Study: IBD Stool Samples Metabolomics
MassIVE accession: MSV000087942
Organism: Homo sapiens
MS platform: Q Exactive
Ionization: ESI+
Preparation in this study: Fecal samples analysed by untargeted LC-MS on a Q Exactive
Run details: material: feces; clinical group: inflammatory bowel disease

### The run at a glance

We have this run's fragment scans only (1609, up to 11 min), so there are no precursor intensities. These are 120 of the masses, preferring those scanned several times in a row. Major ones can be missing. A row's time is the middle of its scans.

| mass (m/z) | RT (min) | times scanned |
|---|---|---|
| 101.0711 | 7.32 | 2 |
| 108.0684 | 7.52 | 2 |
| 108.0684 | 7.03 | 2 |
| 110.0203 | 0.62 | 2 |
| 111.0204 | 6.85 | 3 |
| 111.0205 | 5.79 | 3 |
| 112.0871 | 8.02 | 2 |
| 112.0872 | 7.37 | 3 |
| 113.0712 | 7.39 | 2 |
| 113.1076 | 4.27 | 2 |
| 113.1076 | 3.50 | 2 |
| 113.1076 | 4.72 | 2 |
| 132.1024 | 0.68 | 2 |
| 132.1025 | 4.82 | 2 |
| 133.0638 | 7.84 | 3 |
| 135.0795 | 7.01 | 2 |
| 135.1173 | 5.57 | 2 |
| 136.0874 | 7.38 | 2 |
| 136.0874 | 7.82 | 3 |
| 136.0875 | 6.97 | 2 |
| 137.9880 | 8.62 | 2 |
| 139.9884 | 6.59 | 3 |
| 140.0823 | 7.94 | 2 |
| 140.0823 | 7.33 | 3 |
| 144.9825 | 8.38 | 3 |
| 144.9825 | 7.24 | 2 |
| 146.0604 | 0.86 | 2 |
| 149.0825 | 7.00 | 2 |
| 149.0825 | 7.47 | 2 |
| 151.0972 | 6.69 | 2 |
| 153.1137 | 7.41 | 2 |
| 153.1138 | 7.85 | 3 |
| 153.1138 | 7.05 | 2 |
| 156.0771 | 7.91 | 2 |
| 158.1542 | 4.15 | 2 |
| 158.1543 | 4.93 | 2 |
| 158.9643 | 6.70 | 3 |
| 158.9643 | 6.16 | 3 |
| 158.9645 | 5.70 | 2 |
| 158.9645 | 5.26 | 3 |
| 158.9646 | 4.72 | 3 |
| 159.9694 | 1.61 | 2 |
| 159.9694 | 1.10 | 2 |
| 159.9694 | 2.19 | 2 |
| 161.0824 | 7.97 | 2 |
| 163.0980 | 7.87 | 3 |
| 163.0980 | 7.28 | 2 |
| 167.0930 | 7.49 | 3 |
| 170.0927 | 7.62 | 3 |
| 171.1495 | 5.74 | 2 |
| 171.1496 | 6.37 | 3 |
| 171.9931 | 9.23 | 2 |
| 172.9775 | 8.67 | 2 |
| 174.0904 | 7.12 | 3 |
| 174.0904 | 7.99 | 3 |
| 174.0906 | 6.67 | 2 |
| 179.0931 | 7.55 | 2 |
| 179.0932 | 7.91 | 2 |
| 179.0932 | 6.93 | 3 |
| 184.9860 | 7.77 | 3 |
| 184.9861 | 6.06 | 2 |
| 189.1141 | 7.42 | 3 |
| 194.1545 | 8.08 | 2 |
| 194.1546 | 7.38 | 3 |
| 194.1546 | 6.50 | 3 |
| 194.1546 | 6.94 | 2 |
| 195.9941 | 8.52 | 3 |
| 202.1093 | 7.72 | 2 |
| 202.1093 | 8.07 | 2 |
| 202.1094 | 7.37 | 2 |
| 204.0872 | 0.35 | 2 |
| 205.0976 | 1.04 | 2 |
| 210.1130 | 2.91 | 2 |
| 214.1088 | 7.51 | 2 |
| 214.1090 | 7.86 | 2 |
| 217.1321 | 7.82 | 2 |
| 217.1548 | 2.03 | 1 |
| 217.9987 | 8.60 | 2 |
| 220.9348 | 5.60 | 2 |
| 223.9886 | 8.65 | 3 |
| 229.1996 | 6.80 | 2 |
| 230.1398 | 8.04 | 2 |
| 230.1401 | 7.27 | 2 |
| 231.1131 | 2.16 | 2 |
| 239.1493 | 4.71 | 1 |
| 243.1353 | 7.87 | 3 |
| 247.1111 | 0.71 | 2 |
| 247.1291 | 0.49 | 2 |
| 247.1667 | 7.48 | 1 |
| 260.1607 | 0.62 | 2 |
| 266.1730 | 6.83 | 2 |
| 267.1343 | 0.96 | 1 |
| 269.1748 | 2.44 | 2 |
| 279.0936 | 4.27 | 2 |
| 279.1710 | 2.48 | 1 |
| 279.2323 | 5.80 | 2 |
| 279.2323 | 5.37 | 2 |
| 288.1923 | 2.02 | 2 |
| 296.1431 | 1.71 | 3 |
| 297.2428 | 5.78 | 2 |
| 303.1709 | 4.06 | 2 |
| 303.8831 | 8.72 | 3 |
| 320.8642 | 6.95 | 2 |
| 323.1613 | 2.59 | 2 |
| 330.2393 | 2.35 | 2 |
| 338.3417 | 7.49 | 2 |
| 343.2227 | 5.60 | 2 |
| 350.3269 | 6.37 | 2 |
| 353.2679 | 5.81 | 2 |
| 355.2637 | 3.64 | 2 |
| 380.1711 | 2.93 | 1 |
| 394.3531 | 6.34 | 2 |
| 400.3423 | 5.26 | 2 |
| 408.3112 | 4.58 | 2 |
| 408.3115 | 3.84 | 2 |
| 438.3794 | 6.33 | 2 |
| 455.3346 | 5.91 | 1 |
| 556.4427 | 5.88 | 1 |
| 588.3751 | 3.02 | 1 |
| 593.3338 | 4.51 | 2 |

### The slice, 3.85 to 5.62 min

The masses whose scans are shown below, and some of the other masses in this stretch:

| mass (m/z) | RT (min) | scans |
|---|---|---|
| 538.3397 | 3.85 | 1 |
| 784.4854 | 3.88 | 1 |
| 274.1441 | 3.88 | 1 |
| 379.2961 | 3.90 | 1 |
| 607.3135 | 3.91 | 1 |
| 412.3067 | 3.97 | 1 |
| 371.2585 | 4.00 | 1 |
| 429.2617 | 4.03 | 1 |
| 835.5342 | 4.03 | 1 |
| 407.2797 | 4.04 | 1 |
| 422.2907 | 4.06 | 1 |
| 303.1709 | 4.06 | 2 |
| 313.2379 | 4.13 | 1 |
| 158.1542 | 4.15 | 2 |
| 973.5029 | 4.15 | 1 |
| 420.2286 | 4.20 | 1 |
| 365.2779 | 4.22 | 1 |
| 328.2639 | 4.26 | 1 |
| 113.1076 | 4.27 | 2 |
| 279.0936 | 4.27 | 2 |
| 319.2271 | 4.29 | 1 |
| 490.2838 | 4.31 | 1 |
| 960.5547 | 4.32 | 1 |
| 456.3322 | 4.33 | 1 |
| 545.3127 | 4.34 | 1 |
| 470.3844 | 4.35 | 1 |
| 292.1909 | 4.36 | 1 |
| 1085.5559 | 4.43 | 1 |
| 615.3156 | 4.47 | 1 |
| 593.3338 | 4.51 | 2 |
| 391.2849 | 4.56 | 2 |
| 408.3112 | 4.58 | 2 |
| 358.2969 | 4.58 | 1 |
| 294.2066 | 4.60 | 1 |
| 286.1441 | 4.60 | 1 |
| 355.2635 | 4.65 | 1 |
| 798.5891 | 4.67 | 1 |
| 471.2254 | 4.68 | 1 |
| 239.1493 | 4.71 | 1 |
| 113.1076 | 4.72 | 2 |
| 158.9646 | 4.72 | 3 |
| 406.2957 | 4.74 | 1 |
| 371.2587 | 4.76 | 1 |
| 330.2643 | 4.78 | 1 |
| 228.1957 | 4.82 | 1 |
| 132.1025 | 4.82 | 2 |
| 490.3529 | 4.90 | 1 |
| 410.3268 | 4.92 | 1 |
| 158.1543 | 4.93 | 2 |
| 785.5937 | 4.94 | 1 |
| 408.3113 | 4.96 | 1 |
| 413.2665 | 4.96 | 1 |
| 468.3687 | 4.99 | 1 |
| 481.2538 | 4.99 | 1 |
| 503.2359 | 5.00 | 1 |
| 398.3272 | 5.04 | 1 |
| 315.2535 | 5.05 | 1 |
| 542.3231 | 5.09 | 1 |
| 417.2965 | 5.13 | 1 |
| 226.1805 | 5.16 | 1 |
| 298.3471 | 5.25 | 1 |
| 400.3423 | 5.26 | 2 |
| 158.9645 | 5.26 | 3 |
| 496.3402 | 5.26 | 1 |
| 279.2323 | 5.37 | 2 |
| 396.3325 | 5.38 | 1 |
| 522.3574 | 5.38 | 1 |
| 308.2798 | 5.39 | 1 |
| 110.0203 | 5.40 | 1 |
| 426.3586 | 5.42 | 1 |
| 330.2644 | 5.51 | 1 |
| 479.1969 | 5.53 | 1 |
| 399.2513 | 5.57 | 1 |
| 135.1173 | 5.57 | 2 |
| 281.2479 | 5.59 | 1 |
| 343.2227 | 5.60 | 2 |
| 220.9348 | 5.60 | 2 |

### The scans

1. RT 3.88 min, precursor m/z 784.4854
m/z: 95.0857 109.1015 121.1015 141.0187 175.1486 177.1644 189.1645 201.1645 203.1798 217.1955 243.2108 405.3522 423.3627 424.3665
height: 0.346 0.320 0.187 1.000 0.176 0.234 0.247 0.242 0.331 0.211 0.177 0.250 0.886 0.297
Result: Likely Soyasaponin IV, CC1(C)CC(O)C2(C)CCC3(C)C(=CCC4C5(C)CCC(OC6OC(C(=O)O)C(O)C(O)C6OC6OCC(O)C(O)C6O)C(C)(CO)C5CCC43C)C2C1 or a close isomer (C41H66O13, [M+NH4]+).
Peak formulas, by exact mass:
  95.0857 = C7H11+
  109.1015 = C8H13+
  121.1015 = C9H13+
  141.0187 = C6H5O4+
  175.1486 = C13H19+
  177.1644 = C13H21+
  189.1645 = C14H21+
  201.1645 = C15H21+
  203.1798 = C15H23+
  217.1955 = C16H25+
  243.2108 = C18H27+
  405.3522 = C30H45+
  423.3627 = C30H47O+

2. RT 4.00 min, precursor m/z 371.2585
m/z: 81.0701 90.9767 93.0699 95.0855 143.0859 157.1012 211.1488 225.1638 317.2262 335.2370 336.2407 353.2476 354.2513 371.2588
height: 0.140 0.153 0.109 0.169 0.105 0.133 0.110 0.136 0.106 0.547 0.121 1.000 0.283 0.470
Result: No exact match. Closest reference: 12-Ketolithocholic acid, CC(CCC(=O)O)C1CCC2C3CCC4CC(O)CCC4(C)C3CC(=O)C12C ([M+H-H2O]+ 373.2737), shifted by -2.0157 (-H2). Ion formula C24H35O3+. The scaffold is a hypothesis.
Peak formulas, by exact mass:
  81.0701 = C6H9+
  93.0699 = C7H9+
  95.0855 = C7H11+
  143.0859 = C11H11+
  157.1012 = C12H13+
  211.1488 = C16H19+
  225.1638 = C17H21+
  317.2262 = C24H29+ (3 H2O lost)
  335.2370 = C24H31O+ (2 H2O lost)
  353.2476 = C24H33O2+ (H2O lost)
  371.2588 = C24H35O3+ precursor

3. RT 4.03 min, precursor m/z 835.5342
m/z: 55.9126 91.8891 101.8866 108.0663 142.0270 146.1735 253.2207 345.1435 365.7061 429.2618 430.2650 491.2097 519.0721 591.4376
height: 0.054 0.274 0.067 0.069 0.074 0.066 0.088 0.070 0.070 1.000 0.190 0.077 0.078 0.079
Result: Ion formula C48H76NaO10+; adduct and structure open. A better scan would help confirm this.
Peak formulas, by exact mass:
  429.2618 = C24H38NaO5+

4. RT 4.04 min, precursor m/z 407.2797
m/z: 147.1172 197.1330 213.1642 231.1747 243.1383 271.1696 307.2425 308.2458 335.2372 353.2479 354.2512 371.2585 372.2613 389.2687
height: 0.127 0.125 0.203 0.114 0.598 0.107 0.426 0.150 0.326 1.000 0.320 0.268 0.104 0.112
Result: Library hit: 3-alpha-7-beta-12-keto; C24H38O5; [M+H]+; CC(CCC(=O)O)C1CCC2C3C(O)CC4CC(O)CCC4(C)C3CC(=O)C12C.
Peak formulas, by exact mass:
  147.1172 = C11H15+
  197.1330 = C15H17+
  213.1642 = C16H21+
  231.1747 = C16H23O+
  307.2425 = C23H31+
  335.2372 = C24H31O+
  353.2479 = C24H33O2+ (3 H2O lost)
  371.2585 = C24H35O3+ (2 H2O lost)
  389.2687 = C24H37O4+ (H2O lost)

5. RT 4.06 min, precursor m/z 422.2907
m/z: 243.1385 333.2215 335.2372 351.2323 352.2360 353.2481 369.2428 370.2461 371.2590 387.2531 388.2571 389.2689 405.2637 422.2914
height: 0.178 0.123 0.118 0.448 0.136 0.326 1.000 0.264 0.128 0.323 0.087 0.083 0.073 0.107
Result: C24H40NO5+; most likely C24H36O5 as [M+NH4]+. No structure assigned. Class: Steroids and steroid derivatives.
Chance of each structure for C24H36O5 [M+NH4]+:
  3a-7,12-diketo-cholanic-acid, CC(CCC(=O)O)C1CCC2C3C(=O)CC4CC(O)CCC4(C)C3CC(=O)C12C: 15%
  3alpha,12alpha-Dihydroxy-6-oxo-5beta-chol-7-en-24-oic Acid, CC(CCC(=O)O)C1CCC2C3=CC(=O)C4CC(O)CCC4(C)C3CC(O)C21C: 6%
  6,7-diketolithocholic acid, CC(CCC(=O)O)C1CCC2C3C(=O)C(=O)C4CC(O)CCC4(C)C3CCC12C: 5%
  other: 74%
Peak formulas, by exact mass:
  333.2215 = C24H29O+
  351.2323 = C24H31O2+
  369.2428 = C24H33O3+ (2 H2O + NH3 lost)
  387.2531 = C24H35O4+ (H2O + NH3 lost)
  405.2637 = C24H37O5+ (NH3 lost)
  422.2914 = C24H40NO5+ precursor

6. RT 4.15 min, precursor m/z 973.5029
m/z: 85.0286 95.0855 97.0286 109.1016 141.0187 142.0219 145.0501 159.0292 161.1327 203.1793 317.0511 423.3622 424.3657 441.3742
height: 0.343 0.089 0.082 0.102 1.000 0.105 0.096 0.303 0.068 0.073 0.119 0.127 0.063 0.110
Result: C48H77O20+; most likely C48H76O20 as [M+H]+. No structure assigned.
Peak formulas, by exact mass:
  85.0286 = C4H5O2+
  95.0855 = C7H11+
  97.0286 = C5H5O2+
  109.1016 = C8H13+
  141.0187 = C6H5O4+
  145.0501 = C6H9O4+
  159.0292 = C6H7O5+
  161.1327 = C12H17+
  203.1793 = C15H23+
  317.0511 = C12H13O10+
  423.3622 = C30H47O+
  441.3742 = C30H49O2+

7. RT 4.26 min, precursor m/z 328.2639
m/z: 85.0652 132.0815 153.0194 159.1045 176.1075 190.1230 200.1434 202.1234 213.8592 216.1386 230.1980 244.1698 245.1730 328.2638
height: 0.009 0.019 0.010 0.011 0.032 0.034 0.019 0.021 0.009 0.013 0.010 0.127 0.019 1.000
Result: Ion formula C22H34NO+; adduct and structure open.
Peak formulas, by exact mass:
  85.0652 = C5H9O+
  132.0815 = C9H10N+
  176.1075 = C11H14NO+
  190.1230 = C12H16NO+
  200.1434 = C14H18N+
  202.1234 = C13H16NO+
  216.1386 = C14H18NO+
  244.1698 = C16H22NO+ (C6H12 lost)
  328.2638 = C22H34NO+ precursor

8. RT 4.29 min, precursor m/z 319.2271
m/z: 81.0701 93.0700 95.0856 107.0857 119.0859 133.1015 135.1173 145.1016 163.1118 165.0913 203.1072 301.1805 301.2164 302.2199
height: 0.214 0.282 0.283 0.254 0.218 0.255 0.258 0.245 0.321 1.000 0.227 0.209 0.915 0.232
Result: Likely Steviol, C=C1CC23CCC4C(C)(C(=O)O)CCCC4(C)C2CCC1(O)C3 (C20H30O3, [M+H]+).
Chance of each structure for C20H30O3 [M+H]+:
  Steviol, C=C1CC23CCC4C(C)(C(=O)O)CCCC4(C)C2CCC1(O)C3: 73%
  other: 27%
Peak formulas, by exact mass:
  81.0701 = C6H9+
  93.0700 = C7H9+
  95.0856 = C7H11+
  107.0857 = C8H11+
  119.0859 = C9H11+
  133.1015 = C10H13+
  135.1173 = C10H15+
  145.1016 = C11H13+
  163.1118 = C11H15O+
  165.0913 = C10H13O2+
  203.1072 = C13H15O2+
  301.2164 = C20H29O2+ (H2O lost)

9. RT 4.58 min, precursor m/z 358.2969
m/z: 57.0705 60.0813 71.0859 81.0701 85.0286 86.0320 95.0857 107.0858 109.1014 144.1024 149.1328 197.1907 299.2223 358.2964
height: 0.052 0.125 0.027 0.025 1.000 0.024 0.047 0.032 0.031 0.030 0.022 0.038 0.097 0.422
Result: [M+H]+ of CAR 13:0, C20H39NO4 (rule-based lipid annotation).
Peak formulas, by exact mass:
  57.0705 = C4H9+
  60.0813 = C3H10N+
  85.0286 = C4H5O2+
  95.0857 = C7H11+
  299.2223 = C17H31O4+ (C3H9N lost)
  358.2964 = C20H40NO4+ precursor

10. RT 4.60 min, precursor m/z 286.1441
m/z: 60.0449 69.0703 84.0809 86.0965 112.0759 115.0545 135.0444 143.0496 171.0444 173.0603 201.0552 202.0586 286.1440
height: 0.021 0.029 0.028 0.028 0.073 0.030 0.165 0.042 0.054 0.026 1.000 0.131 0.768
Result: Putatively Piperine (C17H19NO3, [M+H]+): O=C(C=CC=Cc1ccc2c(c1)OCO2)N1CCCCC1.
Peak formulas, by exact mass:
  84.0809 = C5H10N+ tetrahydropyridinium (piperidine type)
  86.0965 = C5H12N+ (piece *N1CCCCC1)
  112.0759 = C6H10NO+ (piece *C(=O)N1CCCCC1)
  115.0545 = C9H7+
  135.0444 = C8H7O2+
  143.0496 = C10H7O+
  171.0444 = C11H7O2+
  173.0603 = C11H9O2+ (piece *C=CC=Cc1ccc2c(c1)OCO2)
  201.0552 = C12H9O3+ (piece *C(=O)C=CC=Cc1ccc2c(c1)OCO2)
  286.1440 = C17H20NO3+ precursor

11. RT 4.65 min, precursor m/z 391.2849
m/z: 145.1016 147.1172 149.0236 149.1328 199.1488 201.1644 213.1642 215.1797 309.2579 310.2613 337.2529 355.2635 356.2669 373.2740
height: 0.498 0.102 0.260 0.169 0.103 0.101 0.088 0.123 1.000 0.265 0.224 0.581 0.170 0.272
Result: Level 2: 12-Ketolithocholic acid | C24H38O4 | [M+H]+ | CC(CCC(=O)O)C1CCC2C3CCC4CC(O)CCC4(C)C3CC(=O)C12C.
Peak formulas, by exact mass:
  145.1016 = C11H13+
  147.1172 = C11H15+
  149.1328 = C11H17+
  199.1488 = C15H19+
  201.1644 = C15H21+
  213.1642 = C16H21+
  215.1797 = C16H23+
  309.2579 = C23H33+
  337.2529 = C24H33O+ (3 H2O lost)
  355.2635 = C24H35O2+ (2 H2O lost)
  373.2740 = C24H37O3+ (H2O lost)

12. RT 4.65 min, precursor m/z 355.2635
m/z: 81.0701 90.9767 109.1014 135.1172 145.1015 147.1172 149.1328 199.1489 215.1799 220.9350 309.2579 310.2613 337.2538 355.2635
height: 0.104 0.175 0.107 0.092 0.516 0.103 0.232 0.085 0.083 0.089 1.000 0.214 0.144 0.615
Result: Ion formula C24H35O2+; adduct and structure open. May be an in-source fragment.
Peak formulas, by exact mass:
  81.0701 = C6H9+
  109.1014 = C8H13+
  135.1172 = C10H15+
  145.1015 = C11H13+
  147.1172 = C11H15+
  149.1328 = C11H17+
  199.1489 = C15H19+
  215.1799 = C16H23+
  309.2579 = C23H33+ (CH2O2 lost)
  337.2538 = C24H33O+ (H2O lost)
  355.2635 = C24H35O2+ precursor

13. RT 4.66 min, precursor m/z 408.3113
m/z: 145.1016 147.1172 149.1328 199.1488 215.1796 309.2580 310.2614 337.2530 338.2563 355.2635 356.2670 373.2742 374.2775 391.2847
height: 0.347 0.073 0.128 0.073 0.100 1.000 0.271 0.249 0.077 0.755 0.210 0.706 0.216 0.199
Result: C24H38O4, [M+NH4]+: 12-Ketolithocholic acid or an isomer (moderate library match). CC(CCC(=O)O)C1CCC2C3CCC4CC(O)CCC4(C)C3CC(=O)C12C.
Peak formulas, by exact mass:
  145.1016 = C11H13+
  147.1172 = C11H15+
  149.1328 = C11H17+
  199.1488 = C15H19+
  215.1796 = C16H23+
  309.2580 = C23H33+
  337.2530 = C24H33O+
  355.2635 = C24H35O2+ (2 H2O + NH3 lost)
  373.2742 = C24H37O3+ (H2O + NH3 lost)
  391.2847 = C24H39O4+ (NH3 lost)

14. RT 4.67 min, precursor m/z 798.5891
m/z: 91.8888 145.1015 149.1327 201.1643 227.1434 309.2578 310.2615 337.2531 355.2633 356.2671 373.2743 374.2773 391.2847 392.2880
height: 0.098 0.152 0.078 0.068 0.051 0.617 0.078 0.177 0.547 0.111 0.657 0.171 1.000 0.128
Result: Ion formula C48H80NO8+; adduct and structure open. Another ion of the same compound would help confirm this.
Peak formulas, by exact mass:
  145.1015 = C11H13+
  149.1327 = C11H17+
  201.1643 = C15H21+
  227.1434 = C16H19O+
  309.2578 = C23H33+
  337.2531 = C24H33O+
  355.2633 = C24H35O2+
  373.2743 = C24H37O3+
  391.2847 = C24H39O4+

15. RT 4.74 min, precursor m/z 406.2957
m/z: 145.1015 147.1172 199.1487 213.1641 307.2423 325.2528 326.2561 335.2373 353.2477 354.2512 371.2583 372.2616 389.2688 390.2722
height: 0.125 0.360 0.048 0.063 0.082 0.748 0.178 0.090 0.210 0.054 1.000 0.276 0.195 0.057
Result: Ion formula C24H40NO4+; adduct and structure open. Class: Steroids and steroid derivatives.
Peak formulas, by exact mass:
  145.1015 = C11H13+
  147.1172 = C11H15+
  199.1487 = C15H19+
  213.1641 = C16H21+
  307.2423 = C23H31+
  325.2528 = C23H33O+
  335.2373 = C24H31O+
  353.2477 = C24H33O2+ (2 H2O + NH3 lost)
  371.2583 = C24H35O3+ (H2O + NH3 lost)
  389.2688 = C24H37O4+ (NH3 lost)

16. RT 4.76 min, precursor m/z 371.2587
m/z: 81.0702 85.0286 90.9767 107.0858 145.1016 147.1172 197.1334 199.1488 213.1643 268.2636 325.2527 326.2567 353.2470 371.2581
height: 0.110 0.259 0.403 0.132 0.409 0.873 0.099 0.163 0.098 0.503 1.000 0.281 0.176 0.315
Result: Ion formula C24H35O3+; adduct and structure open. Class: Steroids and steroid derivatives.
Chance of each structure for C24H36O4 [M+H-H2O]+:
  3,12-Diketocholanic acid, CC(CCC(=O)O)C1CCC2C3CCC4CC(=O)CCC4(C)C3CC(=O)C12C: 42%
  other: 58%
Peak formulas, by exact mass:
  81.0702 = C6H9+
  85.0286 = C4H5O2+
  107.0858 = C8H11+
  145.1016 = C11H13+
  147.1172 = C11H15+
  197.1334 = C15H17+
  199.1488 = C15H19+
  213.1643 = C16H21+
  325.2527 = C23H33O+ (CH2O2 lost)
  371.2581 = C24H35O3+ precursor

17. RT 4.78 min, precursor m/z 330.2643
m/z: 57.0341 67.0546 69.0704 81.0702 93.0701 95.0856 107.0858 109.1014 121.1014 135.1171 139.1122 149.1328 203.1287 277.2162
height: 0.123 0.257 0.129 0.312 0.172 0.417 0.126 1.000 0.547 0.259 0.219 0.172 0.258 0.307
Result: Ion formula C18H36NO4+; adduct and structure open.
Peak formulas, by exact mass:
  57.0341 = C3H5O+
  67.0546 = C5H7+
  69.0704 = C5H9+
  81.0702 = C6H9+
  93.0701 = C7H9+
  95.0856 = C7H11+
  107.0858 = C8H11+
  109.1014 = C8H13+
  121.1014 = C9H13+
  135.1171 = C10H15+
  139.1122 = C9H15O+
  149.1328 = C11H17+
  203.1287 = C10H19O4+
  277.2162 = C18H29O2+ (2 H2O + NH3 lost)

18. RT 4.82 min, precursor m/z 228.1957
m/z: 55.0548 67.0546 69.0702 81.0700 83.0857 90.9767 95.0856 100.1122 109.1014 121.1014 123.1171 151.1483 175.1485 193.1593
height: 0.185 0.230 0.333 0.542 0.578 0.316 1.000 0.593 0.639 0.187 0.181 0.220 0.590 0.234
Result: Ion formula C13H26NO2+; adduct and structure open.
Peak formulas, by exact mass:
  55.0548 = C4H7+
  67.0546 = C5H7+
  69.0702 = C5H9+
  81.0700 = C6H9+
  83.0857 = C6H11+
  95.0856 = C7H11+
  100.1122 = C6H14N+
  109.1014 = C8H13+
  121.1014 = C9H13+
  123.1171 = C9H15+
  151.1483 = C11H19+ (C2H7NO2 lost)
  175.1485 = C13H19+ (2 H2O + NH3 lost)
  193.1593 = C13H21O+ (H2O + NH3 lost)

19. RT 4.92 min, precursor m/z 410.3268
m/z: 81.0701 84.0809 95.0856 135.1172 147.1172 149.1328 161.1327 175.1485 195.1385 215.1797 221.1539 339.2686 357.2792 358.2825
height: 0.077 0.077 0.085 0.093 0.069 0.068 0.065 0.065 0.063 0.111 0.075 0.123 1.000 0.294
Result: Ion formula C24H44NO4+; adduct and structure open.
Peak formulas, by exact mass:
  81.0701 = C6H9+
  95.0856 = C7H11+
  135.1172 = C10H15+
  147.1172 = C11H15+
  149.1328 = C11H17+
  161.1327 = C12H17+
  175.1485 = C13H19+
  195.1385 = C12H19O2+
  215.1797 = C16H23+
  221.1539 = C14H21O2+
  339.2686 = C24H35O+
  357.2792 = C24H37O2+ (2 H2O + NH3 lost)

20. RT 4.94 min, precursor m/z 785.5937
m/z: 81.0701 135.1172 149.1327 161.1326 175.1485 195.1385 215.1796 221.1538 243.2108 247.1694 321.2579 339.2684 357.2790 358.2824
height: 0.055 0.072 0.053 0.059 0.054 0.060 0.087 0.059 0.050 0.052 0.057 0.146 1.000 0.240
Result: Ion formula C48H81O8+; adduct and structure open. Class: Steroids and steroid derivatives.
Peak formulas, by exact mass:
  81.0701 = C6H9+
  135.1172 = C10H15+
  149.1327 = C11H17+
  161.1326 = C12H17+
  175.1485 = C13H19+
  195.1385 = C12H19O2+
  215.1796 = C16H23+
  221.1538 = C14H21O2+
  243.2108 = C18H27+
  247.1694 = C16H23O2+
  321.2579 = C24H33+
  339.2684 = C24H35O+
  357.2790 = C24H37O2+

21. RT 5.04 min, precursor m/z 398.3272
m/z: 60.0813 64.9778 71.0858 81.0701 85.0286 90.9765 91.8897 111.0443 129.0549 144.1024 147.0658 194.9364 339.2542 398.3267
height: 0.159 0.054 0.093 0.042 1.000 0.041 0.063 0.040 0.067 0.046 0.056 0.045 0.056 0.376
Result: Fragments are those of a acylcarnitine. Mass fits CAR 16:1, C23H43NO4, as [M+H]+. The chain is known only by its carbons and double bonds.
Peak formulas, by exact mass:
  60.0813 = C3H10N+
  71.0858 = C5H11+
  81.0701 = C6H9+
  85.0286 = C4H5O2+
  111.0443 = C6H7O2+
  129.0549 = C6H9O3+
  144.1024 = C7H14NO2+
  147.0658 = C6H11O4+
  339.2542 = C20H35O4+ (C3H9N lost)
  398.3267 = C23H44NO4+ precursor

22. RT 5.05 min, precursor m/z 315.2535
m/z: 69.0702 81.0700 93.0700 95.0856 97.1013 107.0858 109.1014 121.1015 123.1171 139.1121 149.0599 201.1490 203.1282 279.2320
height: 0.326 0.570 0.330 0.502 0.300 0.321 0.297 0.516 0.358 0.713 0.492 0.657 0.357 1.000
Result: C18H35O4+; most likely C18H34O4 as [M+H]+. No structure assigned.
Peak formulas, by exact mass:
  69.0702 = C5H9+
  81.0700 = C6H9+
  93.0700 = C7H9+
  95.0856 = C7H11+
  97.1013 = C7H13+
  107.0858 = C8H11+
  109.1014 = C8H13+
  121.1015 = C9H13+
  123.1171 = C9H15+
  139.1121 = C9H15O+
  201.1490 = C11H21O3+
  203.1282 = C10H19O4+
  279.2320 = C18H31O2+ (2 H2O lost)

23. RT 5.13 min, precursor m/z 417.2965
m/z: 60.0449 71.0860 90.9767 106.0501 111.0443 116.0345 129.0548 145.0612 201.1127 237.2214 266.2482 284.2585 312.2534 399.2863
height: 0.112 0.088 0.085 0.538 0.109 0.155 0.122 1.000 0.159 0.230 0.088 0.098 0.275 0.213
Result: C21H41N2O6+; most likely C21H40N2O6 as [M+H]+. No structure assigned. Class: Carboxylic acids and derivatives.
Chance of each structure for C21H40N2O6 [M+H]+:
  CCCCCCCCCCCCCC(O)CC(=O)NCC(=O)NC(CO)C(=O)O (in silico): 15%
  CC(C)CCCCCCCCCCC(O)CC(=O)NCC(=O)NC(CO)C(=O)O (in silico): 6%
  other: 79%
Peak formulas, by exact mass:
  60.0449 = C2H6NO+
  71.0860 = C5H11+
  106.0501 = C3H8NO3+
  111.0443 = C6H7O2+
  116.0345 = C4H6NO3+
  129.0548 = C6H9O3+
  145.0612 = C5H9N2O3+
  201.1127 = C10H17O4+
  237.2214 = C16H29O+
  266.2482 = C17H32NO+
  284.2585 = C17H34NO2+
  312.2534 = C18H34NO3+
  399.2863 = C21H39N2O5+ (H2O lost)

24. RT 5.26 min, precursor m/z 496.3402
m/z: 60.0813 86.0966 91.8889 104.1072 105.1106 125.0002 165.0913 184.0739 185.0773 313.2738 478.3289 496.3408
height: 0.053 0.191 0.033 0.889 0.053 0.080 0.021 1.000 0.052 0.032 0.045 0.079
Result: Fragments are those of a lysophosphatidylcholine. Mass fits LPC 16:0, C24H50NO7P, as [M+H]+.
Peak formulas, by exact mass:
  60.0813 = C3H10N+
  86.0966 = C5H12N+
  104.1072 = C5H14NO+
  125.0002 = C2H6O4P+
  184.0739 = C5H15NO4P+
  478.3289 = C24H49NO6P+ (H2O lost)
  496.3408 = C24H51NO7P+ precursor

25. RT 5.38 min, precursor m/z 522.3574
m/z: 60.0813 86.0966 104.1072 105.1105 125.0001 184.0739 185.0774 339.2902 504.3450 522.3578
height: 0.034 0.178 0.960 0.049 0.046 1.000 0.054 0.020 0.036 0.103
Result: LPC 18:1, C26H52NO7P, [M+H]+; lysophosphatidylcholine by its class-specific fragments. Double-bond position and branching are not determined.
Peak formulas, by exact mass:
  86.0966 = C5H12N+
  104.1072 = C5H14NO+
  125.0001 = C2H6O4P+
  184.0739 = C5H15NO4P+
  522.3578 = C26H53NO7P+ precursor

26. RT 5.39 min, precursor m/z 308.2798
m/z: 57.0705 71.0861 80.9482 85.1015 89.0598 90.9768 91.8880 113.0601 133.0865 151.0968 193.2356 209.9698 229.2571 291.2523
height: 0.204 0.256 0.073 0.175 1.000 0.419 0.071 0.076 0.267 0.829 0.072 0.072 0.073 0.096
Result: C16H38NO4+; most likely C16H34O4 as [M+NH4]+. No structure assigned. Class: Organooxygen compounds.
Chance of each structure for C16H34O4 [M+NH4]+:
  2-[2-(2-decoxyethoxy)ethoxy]ethanol, CCCCCCCCCCOCCOCCOCCO: 49%
  2-[2-[2-(8-methylnonoxy)ethoxy]ethoxy]ethanol, CC(C)CCCCCCCOCCOCCOCCO: 14%
  2-[2-[2-(3-methylnonoxy)ethoxy]ethoxy]ethanol, CCCCCCC(C)CCOCCOCCOCCO: 6%
  2-[2-[2-(7-methylnonoxy)ethoxy]ethoxy]ethanol, CCC(C)CCCCCCOCCOCCOCCO: 4%
  other: 27%
Peak formulas, by exact mass:
  57.0705 = C4H9+
  71.0861 = C5H11+
  85.1015 = C6H13+
  113.0601 = C6H9O2+
  151.0968 = C6H15O4+

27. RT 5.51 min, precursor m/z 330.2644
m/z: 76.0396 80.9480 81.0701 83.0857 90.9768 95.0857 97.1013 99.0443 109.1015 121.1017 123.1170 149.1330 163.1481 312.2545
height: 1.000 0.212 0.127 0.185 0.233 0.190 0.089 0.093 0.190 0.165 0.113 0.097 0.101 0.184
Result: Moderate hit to 3-hydroxyhexadecanoyl glycine, CCCCCCCCCCCCCC(O)CC(=O)NCC(=O)O; C18H35NO4 as [M+H]+. The formula is firmer than the structure. The spectrum does not place double bonds or branches.
Peak formulas, by exact mass:
  76.0396 = C2H6NO2+
  81.0701 = C6H9+
  83.0857 = C6H11+
  95.0857 = C7H11+
  97.1013 = C7H13+
  109.1015 = C8H13+
  121.1017 = C9H13+
  123.1170 = C9H15+
  149.1330 = C11H17+
  163.1481 = C12H19+
  312.2545 = C18H34NO3+ (H2O lost)

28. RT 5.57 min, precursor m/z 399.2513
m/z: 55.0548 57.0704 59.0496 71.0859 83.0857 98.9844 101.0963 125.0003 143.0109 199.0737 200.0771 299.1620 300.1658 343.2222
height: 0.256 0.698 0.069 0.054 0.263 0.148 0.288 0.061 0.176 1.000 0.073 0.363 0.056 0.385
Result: Best structure, with high confidence: Tri(butoxyethyl)phosphate, CCCCOCCOP(=O)(OCCOCCCC)OCCOCCCC (C18H39O7P, [M+H]+).
Chance of each structure for C18H39O7P [M+H]+:
  Tri(butoxyethyl)phosphate, CCCCOCCOP(=O)(OCCOCCCC)OCCOCCCC: 94%
  other: 6%
Peak formulas, by exact mass:
  55.0548 = C4H7+
  57.0704 = C4H9+ (piece *CCCC)
  59.0496 = C3H7O+
  71.0859 = C5H11+
  83.0857 = C6H11+
  98.9844 = H4O4P+
  101.0963 = C6H13O+ (piece *CCOCCCC)
  125.0003 = C2H6O4P+
  143.0109 = C2H8O5P+
  199.0737 = C6H16O5P+
  299.1620 = C12H28O6P+ (piece *OP(=O)(OCCOCCCC)OCCOCCCC)

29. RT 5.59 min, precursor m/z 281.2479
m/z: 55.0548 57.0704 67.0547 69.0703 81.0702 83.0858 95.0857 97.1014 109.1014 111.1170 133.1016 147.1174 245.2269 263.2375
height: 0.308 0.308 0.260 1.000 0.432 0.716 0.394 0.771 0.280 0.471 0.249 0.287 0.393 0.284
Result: Ion formula C18H33O2+; adduct and structure open.
Peak formulas, by exact mass:
  55.0548 = C4H7+
  57.0704 = C4H9+
  67.0547 = C5H7+
  69.0703 = C5H9+
  81.0702 = C6H9+
  83.0858 = C6H11+
  95.0857 = C7H11+
  97.1014 = C7H13+
  109.1014 = C8H13+
  111.1170 = C8H15+
  133.1016 = C10H13+
  147.1174 = C11H15+
  245.2269 = C18H29+ (2 H2O lost)
  263.2375 = C18H31O+ (H2O lost)

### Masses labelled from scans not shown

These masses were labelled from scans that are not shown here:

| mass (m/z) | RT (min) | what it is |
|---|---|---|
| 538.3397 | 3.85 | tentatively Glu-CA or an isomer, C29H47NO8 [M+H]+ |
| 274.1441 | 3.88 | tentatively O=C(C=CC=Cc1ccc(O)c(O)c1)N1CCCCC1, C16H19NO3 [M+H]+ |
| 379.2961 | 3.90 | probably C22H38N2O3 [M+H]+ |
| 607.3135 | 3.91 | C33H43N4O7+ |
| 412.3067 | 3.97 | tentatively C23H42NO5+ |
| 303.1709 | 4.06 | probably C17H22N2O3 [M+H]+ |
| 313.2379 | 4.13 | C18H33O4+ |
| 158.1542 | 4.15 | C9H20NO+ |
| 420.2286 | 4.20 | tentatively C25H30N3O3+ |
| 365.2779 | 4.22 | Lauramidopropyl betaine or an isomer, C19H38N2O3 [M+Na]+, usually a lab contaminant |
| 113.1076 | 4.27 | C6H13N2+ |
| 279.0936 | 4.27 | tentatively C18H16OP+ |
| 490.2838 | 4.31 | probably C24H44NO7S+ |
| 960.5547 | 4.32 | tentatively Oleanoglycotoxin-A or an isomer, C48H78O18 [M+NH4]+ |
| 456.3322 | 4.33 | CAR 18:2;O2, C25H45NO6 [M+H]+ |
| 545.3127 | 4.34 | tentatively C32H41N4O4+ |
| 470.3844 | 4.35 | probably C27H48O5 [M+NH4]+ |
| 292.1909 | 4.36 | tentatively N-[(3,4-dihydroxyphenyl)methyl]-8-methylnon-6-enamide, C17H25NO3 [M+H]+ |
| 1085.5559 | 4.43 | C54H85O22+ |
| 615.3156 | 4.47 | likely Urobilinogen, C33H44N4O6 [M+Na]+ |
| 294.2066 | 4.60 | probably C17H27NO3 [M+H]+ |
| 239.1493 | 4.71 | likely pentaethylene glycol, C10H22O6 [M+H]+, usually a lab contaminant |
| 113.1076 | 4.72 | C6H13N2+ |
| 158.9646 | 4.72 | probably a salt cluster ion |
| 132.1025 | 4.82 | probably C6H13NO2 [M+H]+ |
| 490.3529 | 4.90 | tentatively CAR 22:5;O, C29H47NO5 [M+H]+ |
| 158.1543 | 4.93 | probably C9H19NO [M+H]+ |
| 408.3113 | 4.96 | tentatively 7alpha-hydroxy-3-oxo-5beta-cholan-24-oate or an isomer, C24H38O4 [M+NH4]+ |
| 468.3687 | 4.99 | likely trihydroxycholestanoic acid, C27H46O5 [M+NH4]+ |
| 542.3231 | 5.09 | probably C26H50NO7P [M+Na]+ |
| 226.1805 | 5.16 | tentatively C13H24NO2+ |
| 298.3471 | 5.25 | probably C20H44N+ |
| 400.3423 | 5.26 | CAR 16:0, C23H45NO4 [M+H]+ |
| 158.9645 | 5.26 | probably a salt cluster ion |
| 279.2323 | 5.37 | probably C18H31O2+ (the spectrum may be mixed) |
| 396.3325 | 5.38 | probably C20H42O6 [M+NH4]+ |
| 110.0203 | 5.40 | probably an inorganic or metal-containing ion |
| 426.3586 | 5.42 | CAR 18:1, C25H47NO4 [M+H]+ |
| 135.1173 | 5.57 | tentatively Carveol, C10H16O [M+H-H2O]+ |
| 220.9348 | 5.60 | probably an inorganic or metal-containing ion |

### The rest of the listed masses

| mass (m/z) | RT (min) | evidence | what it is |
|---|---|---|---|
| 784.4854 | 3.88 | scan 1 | likely Soyasaponin IV or an isomer, C41H66O13 [M+NH4]+ |
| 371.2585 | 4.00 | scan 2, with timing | probably [M+H-2H2O]+ of the molecule that gives 407.2797 (putatively 3-alpha-7-beta-12-keto) |
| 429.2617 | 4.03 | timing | probably [M+Na]+ of the molecule that gives 407.2797 (putatively 3-alpha-7-beta-12-keto) |
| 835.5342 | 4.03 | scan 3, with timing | probably [2M+Na]+ of the molecule that gives 407.2797 (putatively 3-alpha-7-beta-12-keto) |
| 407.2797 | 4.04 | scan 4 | putatively 3-alpha-7-beta-12-keto, C24H38O5 [M+H]+ |
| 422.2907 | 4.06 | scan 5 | probably C24H36O5 [M+NH4]+ |
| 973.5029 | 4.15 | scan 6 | probably C48H76O20 [M+H]+ |
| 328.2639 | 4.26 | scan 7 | C22H34NO+ |
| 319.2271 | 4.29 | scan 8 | likely Steviol, C20H30O3 [M+H]+ |
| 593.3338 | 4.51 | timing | probably [M+H]+ of the molecule that gives 615.3156 (likely Urobilinogen) |
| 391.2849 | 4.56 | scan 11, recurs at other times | putatively 12-Ketolithocholic acid, C24H38O4 [M+H]+ (perhaps background, or a peak's tail) |
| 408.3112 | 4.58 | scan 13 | tentatively 12-Ketolithocholic acid or an isomer, C24H38O4 [M+NH4]+ |
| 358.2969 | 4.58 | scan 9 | CAR 13:0, C20H39NO4 [M+H]+ |
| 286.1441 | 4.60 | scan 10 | putatively Piperine, C17H19NO3 [M+H]+ |
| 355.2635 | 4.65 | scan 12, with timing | probably [M+H-2H2O]+ of the molecule that gives 408.3112 (tentatively 12-Ketolithocholic acid or an isomer) |
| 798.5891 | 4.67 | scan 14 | probably C48H80NO8+ |
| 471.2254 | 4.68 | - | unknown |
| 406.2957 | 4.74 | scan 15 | C24H40NO4+ |
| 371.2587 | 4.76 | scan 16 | C24H35O3+ |
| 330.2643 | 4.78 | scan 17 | C18H36NO4+ |
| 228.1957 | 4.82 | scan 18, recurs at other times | C13H26NO2+ (perhaps background, or a peak's tail) |
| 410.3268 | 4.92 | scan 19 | C24H44NO4+ |
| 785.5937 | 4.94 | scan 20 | C48H81O8+ |
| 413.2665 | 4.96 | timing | probably [M+Na]+ of the molecule that gives 408.3113 (tentatively 7alpha-hydroxy-3-oxo-5beta-cholan-24-oate or an isomer) |
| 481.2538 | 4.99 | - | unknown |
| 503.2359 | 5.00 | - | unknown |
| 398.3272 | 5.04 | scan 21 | CAR 16:1, C23H43NO4 [M+H]+ |
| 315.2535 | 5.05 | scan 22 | probably C18H34O4 [M+H]+ |
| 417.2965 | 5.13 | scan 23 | probably C21H40N2O6 [M+H]+ |
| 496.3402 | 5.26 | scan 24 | LPC 16:0, C24H50NO7P [M+H]+ |
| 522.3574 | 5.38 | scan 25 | LPC 18:1, C26H52NO7P [M+H]+ |
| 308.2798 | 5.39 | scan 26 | probably C16H34O4 [M+NH4]+ |
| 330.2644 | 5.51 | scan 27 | tentatively 3-hydroxyhexadecanoyl glycine or an isomer, C18H35NO4 [M+H]+ |
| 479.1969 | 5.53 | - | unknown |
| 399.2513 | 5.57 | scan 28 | Tri(butoxyethyl)phosphate, C18H39O7P [M+H]+, usually a lab contaminant |
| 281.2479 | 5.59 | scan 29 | C18H33O2+ |
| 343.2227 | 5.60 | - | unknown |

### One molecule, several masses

- At 4.04 min, 4 masses probably come from one molecule, putatively 3-alpha-7-beta-12-keto (C24H38O5): 407.2797 [M+H]+, 429.2617 [M+Na]+, 371.2585 [M+H-2H2O]+ and 835.5342 [2M+Na]+.
- At 4.47 min, 2 masses probably come from one molecule, likely Urobilinogen (C33H44N4O6): 615.3156 [M+Na]+ and 593.3338 [M+H]+.
- At 4.58 min, 2 masses probably come from one molecule, tentatively 12-Ketolithocholic acid or an isomer (C24H38O4): 408.3112 [M+NH4]+ and 355.2635 [M+H-2H2O]+.
- At 4.96 min, 2 masses probably come from one molecule, tentatively 7alpha-hydroxy-3-oxo-5beta-cholan-24-oate or an isomer (C24H38O4): 408.3113 [M+NH4]+ and 413.2665 [M+Na]+.